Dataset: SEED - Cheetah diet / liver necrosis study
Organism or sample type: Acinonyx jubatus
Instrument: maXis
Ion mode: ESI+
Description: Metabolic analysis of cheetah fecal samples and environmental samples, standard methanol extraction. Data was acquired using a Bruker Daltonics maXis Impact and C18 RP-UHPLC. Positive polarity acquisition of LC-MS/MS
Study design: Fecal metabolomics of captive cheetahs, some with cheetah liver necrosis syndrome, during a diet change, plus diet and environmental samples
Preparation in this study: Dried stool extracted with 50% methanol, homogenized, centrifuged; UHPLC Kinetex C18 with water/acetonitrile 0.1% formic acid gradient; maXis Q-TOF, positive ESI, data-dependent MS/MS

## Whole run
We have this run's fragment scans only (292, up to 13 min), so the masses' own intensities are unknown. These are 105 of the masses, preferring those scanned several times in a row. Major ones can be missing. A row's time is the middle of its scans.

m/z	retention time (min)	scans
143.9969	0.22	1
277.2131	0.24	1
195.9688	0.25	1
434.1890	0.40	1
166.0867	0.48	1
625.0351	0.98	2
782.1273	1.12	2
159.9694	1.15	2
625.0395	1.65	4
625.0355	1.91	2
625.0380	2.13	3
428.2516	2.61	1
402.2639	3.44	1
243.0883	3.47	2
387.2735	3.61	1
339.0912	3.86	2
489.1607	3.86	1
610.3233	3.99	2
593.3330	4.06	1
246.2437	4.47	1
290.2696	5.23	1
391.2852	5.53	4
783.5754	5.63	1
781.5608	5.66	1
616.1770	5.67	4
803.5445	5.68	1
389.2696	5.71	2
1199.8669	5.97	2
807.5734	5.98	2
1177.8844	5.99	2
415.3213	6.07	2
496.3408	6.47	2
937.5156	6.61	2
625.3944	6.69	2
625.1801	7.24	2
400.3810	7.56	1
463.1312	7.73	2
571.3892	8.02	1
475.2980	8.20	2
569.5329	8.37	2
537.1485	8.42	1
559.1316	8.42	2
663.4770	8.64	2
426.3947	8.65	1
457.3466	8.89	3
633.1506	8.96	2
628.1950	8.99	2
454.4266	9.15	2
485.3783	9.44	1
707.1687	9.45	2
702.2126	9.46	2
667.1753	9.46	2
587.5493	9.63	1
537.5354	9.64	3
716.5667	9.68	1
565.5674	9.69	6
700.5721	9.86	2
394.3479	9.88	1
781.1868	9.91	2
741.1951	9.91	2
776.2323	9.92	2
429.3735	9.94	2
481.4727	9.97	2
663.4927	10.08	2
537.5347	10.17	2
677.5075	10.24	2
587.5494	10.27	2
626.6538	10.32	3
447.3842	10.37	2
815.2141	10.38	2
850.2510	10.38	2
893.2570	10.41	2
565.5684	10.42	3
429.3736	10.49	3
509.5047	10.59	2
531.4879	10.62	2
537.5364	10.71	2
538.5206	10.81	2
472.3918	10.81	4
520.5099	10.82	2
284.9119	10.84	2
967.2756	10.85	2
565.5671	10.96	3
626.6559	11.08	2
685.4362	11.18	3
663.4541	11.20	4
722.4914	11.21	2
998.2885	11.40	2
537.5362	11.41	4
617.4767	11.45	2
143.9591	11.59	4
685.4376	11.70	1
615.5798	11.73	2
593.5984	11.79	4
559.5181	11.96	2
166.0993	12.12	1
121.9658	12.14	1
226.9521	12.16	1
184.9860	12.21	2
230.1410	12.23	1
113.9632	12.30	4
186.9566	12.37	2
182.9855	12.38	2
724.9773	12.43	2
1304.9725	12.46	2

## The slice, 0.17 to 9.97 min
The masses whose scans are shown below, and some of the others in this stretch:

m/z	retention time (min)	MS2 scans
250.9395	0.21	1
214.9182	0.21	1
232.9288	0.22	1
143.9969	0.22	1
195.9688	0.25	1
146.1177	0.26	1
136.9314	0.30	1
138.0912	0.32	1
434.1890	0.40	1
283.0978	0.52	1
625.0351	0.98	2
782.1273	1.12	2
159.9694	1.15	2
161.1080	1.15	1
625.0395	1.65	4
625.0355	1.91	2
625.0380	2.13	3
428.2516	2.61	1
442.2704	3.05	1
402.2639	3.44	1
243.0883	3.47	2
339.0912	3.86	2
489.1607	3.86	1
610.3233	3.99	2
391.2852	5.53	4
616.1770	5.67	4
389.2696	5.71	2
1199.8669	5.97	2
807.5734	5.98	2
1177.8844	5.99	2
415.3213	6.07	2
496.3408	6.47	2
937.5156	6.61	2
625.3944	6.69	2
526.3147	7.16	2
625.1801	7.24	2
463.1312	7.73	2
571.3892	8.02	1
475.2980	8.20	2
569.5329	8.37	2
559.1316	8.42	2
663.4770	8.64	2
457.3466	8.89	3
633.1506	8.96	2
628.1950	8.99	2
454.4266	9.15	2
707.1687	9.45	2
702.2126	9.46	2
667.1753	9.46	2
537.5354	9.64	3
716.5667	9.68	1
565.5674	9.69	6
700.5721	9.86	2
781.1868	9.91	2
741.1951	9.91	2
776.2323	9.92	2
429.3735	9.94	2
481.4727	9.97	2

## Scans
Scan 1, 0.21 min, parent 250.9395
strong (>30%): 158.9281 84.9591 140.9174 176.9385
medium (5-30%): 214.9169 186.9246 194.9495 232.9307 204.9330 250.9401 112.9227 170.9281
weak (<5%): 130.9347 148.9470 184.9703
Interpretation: Reads as inorganic or metal-containing ion.

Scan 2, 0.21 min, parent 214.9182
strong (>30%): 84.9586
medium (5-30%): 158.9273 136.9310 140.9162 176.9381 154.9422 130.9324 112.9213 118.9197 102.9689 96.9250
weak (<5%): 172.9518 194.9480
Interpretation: Reads as inorganic or metal-containing ion.

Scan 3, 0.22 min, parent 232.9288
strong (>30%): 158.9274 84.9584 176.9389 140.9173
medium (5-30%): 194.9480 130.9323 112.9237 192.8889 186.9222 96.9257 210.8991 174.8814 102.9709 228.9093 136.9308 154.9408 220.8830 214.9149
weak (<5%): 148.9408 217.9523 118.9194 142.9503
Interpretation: Reads as inorganic or metal-containing ion.

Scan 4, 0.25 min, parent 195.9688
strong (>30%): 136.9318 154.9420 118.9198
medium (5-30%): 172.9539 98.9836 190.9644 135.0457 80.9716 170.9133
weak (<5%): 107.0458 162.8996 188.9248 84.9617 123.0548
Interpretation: Reads as inorganic or metal-containing ion.

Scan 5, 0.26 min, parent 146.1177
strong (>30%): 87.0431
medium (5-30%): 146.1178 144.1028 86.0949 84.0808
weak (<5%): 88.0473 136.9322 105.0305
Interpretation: Ion formula C7H16NO2+; adduct and structure open. This scan alone may not settle the call.
Fragment ions:
  84.0808 C5H10N+ (loss of C2H6O2)
  87.0431 C4H7O2+ (loss of C3H9N)
  146.1178 C7H16NO2+ precursor

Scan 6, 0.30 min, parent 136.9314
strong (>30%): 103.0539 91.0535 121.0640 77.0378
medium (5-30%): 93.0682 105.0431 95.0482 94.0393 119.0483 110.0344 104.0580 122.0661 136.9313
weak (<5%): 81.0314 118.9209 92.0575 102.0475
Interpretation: No confident match or formula.

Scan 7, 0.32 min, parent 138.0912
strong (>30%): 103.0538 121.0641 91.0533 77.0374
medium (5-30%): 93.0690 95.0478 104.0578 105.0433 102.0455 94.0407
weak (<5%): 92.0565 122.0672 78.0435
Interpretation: Ion formula C8H12NO+; adduct and structure open. Class: Benzene and substituted derivatives. This scan alone may not settle the call.
Fragment ions:
  91.0533 C7H7+ (loss of CH5NO)
  93.0690 C7H9+ (loss of CH3NO)
  103.0538 C8H7+ (loss of H2O + NH3)
  121.0641 C8H9O+ (loss of NH3)

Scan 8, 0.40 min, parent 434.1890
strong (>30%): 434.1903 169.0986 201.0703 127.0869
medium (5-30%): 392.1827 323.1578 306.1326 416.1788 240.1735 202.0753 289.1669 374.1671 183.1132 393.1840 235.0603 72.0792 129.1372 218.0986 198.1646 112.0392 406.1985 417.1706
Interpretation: C17H32N5O4S2+; most likely C17H31N5O4S2 as [M+H]+. No structure assigned. This scan alone may not settle the call.
Fragment ions:
  112.0392 C5H6NO2+
  127.0869 C6H11N2O+
  183.1132 C9H15N2O2+
  289.1669 C15H21N4O2+
  323.1578 C12H27N4O2S2+
  374.1671 C15H28N5O2S2+ (loss of C2H4O2)
  416.1788 C17H30N5O3S2+ (loss of H2O)
  434.1903 C17H32N5O4S2+ precursor

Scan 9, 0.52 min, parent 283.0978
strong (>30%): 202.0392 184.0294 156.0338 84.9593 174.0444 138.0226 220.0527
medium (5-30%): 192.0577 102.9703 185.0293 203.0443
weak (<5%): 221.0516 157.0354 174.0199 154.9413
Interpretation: Probably not a sample metabolite as such: calcium adduct ion, CaC11H19N2O4+.

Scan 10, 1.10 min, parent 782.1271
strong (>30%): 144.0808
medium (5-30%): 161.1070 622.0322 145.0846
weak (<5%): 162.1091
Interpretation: By mass alone: 161.1070 C10H13N2+, 144.0808 C10H10N+.

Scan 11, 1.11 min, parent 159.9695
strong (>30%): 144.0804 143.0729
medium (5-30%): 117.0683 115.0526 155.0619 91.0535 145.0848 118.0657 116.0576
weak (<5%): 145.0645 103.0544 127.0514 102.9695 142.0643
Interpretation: No annotation.

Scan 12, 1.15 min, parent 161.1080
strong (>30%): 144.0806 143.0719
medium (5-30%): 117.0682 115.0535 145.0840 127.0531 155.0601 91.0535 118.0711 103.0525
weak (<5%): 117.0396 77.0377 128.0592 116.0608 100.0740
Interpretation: Best ion formula, uncertain: C10H13N2+. This ion alone may not settle the call.
Fragment ions:
  91.0535 C7H7+ (loss of C3H6N2)
  115.0535 C9H7+ (loss of CH6N2)
  144.0806 C10H10N+ (loss of NH3)

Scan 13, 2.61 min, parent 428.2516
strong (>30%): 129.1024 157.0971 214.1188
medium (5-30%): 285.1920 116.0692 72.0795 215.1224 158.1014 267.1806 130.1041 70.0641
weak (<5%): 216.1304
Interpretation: [M+H]+ of C19H33N5O6; a weak lead is CC(C)C(NC(=O)CN)C(=O)NCC(=O)NC(C(=O)N1CCCC1C(=O)O)C(C)C or something close to it. Class: Polypeptides.
Fragment ions:
  129.1024 C6H13N2O+
  157.0971 C7H13N2O2+
  214.1188 C9H16N3O3+
  285.1920 C13H25N4O3+

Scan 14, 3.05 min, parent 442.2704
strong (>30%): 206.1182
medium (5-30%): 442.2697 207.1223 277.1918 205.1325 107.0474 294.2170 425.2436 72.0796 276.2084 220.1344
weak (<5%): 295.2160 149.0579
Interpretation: C25H36N3O4+; most likely C25H35N3O4 as [M+H]+. No structure assigned. Class: Phenols.
Ranked candidates for C25H35N3O4 [M+H]+:
  0.11 NCCCCN(CCCNC(=O)CCc1ccc(O)cc1)C(=O)CCc1ccc(O)cc1 (in silico)
  0.05 O=C(CCc1ccc(O)cc1)NCCCCNCCCNC(=O)CCc1ccc(O)cc1 (in silico)
  0.84 none of these
Fragment ions:
  107.0474 C5H5N3+•
  205.1325 C12H17N2O+
  206.1182 C12H16NO2+
  277.1918 C16H25N2O2+
  294.2170 C16H28N3O2+
  425.2436 C25H33N2O4+ (loss of NH3)
  442.2697 C25H36N3O4+ precursor

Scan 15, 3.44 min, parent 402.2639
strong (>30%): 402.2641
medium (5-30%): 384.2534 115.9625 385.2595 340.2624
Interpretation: Best ion formula, uncertain: C24H36NO4+.
Ranked candidates for C24H35NO4 [M+H]+:
  0.16 Aspochalasin D, CC1=CC2C=C(C)C(C)C3C(CC(C)C)N=C(O)C23C(=O)C=CC(O)C(O)CC1
  0.05 Aspochalasin J, CC1=CC2C=C(C)C(C)C3C(CC(C)C)NC(=O)C23OC(=O)C=CC(O)CCC1
  0.79 none of these
Fragment ions:
  340.2624 C23H34NO+ (loss of CH2O3)
  384.2534 C24H34NO3+ (loss of H2O)
  385.2595 C24H35NO3+•
  402.2641 C24H36NO4+ precursor

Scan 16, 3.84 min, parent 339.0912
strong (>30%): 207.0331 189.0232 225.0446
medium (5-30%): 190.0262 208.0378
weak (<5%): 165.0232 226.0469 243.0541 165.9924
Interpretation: Reads as siloxane background ion.

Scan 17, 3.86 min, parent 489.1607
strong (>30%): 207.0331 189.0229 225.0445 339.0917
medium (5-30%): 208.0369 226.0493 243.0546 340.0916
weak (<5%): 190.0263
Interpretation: Reads as siloxane background ion.

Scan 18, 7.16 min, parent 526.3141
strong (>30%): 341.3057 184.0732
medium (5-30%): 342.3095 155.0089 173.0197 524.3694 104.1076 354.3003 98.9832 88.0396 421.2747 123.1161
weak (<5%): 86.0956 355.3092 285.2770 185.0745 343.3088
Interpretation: Tentatively the lipid LPS 18:0 (C24H48NO9P, [M+H]+).
Fragment ions:
  86.0956 C5H12N+
  88.0396 C3H6NO2+
  98.9832 H4O4P+
  104.1076 C5H14NO+
  123.1161 C9H15+
  184.0732 C5H15NO4P+
  341.3057 C21H41O3+
  354.3003 C21H40NO3+

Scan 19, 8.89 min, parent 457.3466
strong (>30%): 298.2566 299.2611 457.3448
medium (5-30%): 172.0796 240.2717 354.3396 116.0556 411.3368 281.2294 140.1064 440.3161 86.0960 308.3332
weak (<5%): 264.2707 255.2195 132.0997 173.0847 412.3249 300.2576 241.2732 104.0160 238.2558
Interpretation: By mass alone: 86.0960 C5H12N+. Formula candidates: C25H49N2O3S+, score 0.11.

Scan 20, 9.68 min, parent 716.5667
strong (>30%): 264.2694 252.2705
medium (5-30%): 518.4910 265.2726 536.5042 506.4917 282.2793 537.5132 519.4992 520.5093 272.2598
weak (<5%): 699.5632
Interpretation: Probably HexCer 34:1;O3, C40H77NO9, as [M+H]+.
Fragment ions:
  264.2694 C18H34N+
  282.2793 C18H36NO+
  506.4917 C33H64NO2+
  518.4910 C34H64NO2+
  520.5093 C34H66NO2+
  536.5042 C34H66NO3+

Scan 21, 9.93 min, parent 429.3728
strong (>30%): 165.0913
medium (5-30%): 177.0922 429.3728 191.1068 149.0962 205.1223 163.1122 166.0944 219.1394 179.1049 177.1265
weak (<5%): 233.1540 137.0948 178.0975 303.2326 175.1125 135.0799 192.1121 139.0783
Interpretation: C29H49O2+; most likely C29H48O2 as [M+H]+. No structure assigned.
Fragment ions:
  149.0962 C10H13O+
  163.1122 C11H15O+
  165.0913 C10H13O2+
  177.1265 C12H17O+
  191.1068 C12H15O2+
  205.1223 C13H17O2+
  233.1540 C15H21O2+
  429.3728 C29H49O2+ precursor

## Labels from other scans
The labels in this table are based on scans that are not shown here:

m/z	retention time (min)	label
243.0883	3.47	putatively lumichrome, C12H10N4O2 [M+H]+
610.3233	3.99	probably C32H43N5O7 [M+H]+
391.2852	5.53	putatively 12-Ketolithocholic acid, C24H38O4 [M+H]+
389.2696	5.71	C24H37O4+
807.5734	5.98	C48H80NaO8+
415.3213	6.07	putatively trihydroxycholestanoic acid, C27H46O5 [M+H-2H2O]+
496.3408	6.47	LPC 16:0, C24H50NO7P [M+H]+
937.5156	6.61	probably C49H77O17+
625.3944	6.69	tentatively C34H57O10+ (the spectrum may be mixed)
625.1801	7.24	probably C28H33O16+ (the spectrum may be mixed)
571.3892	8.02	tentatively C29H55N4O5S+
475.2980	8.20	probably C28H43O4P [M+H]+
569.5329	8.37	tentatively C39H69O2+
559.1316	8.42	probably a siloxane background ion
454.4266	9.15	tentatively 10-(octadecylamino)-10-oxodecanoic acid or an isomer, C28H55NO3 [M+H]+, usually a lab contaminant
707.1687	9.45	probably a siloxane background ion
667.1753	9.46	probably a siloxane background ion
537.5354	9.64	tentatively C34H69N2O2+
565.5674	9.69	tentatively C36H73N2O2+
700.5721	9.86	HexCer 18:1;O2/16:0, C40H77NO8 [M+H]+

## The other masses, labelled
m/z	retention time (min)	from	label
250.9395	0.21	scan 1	probably an inorganic or metal-containing ion
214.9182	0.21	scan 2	probably an inorganic or metal-containing ion
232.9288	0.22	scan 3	probably an inorganic or metal-containing ion
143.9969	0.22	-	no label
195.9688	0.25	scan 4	probably an inorganic or metal-containing ion
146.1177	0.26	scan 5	probably C7H16NO2+
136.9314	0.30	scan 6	no label
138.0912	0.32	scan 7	probably C8H12NO+
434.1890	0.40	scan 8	probably C17H31N5O4S2 [M+H]+
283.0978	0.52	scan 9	probably a calcium adduct ion
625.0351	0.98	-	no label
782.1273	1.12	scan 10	no label
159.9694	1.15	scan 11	no label
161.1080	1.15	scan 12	tentatively C10H13N2+
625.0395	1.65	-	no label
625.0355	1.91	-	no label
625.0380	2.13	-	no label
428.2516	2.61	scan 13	tentatively CC(C)C(NC(=O)CN)C(=O)NCC(=O)NC(C(=O)N1CCCC1C(=O)O)C(C)C or an isomer, C19H33N5O6 [M+H]+
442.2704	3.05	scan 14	probably C25H35N3O4 [M+H]+
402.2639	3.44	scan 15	tentatively C24H36NO4+
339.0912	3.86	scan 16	probably a siloxane background ion
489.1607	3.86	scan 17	probably a siloxane background ion
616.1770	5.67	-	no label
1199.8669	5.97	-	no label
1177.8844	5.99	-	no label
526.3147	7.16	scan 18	tentatively LPS 18:0, C24H48NO9P [M+H]+
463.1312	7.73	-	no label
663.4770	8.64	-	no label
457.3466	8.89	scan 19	no label
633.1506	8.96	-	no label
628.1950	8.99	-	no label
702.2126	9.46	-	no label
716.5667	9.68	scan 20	likely HexCer 34:1;O3, C40H77NO9 [M+H]+
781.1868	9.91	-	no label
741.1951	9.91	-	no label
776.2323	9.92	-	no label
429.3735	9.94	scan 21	probably C29H48O2 [M+H]+
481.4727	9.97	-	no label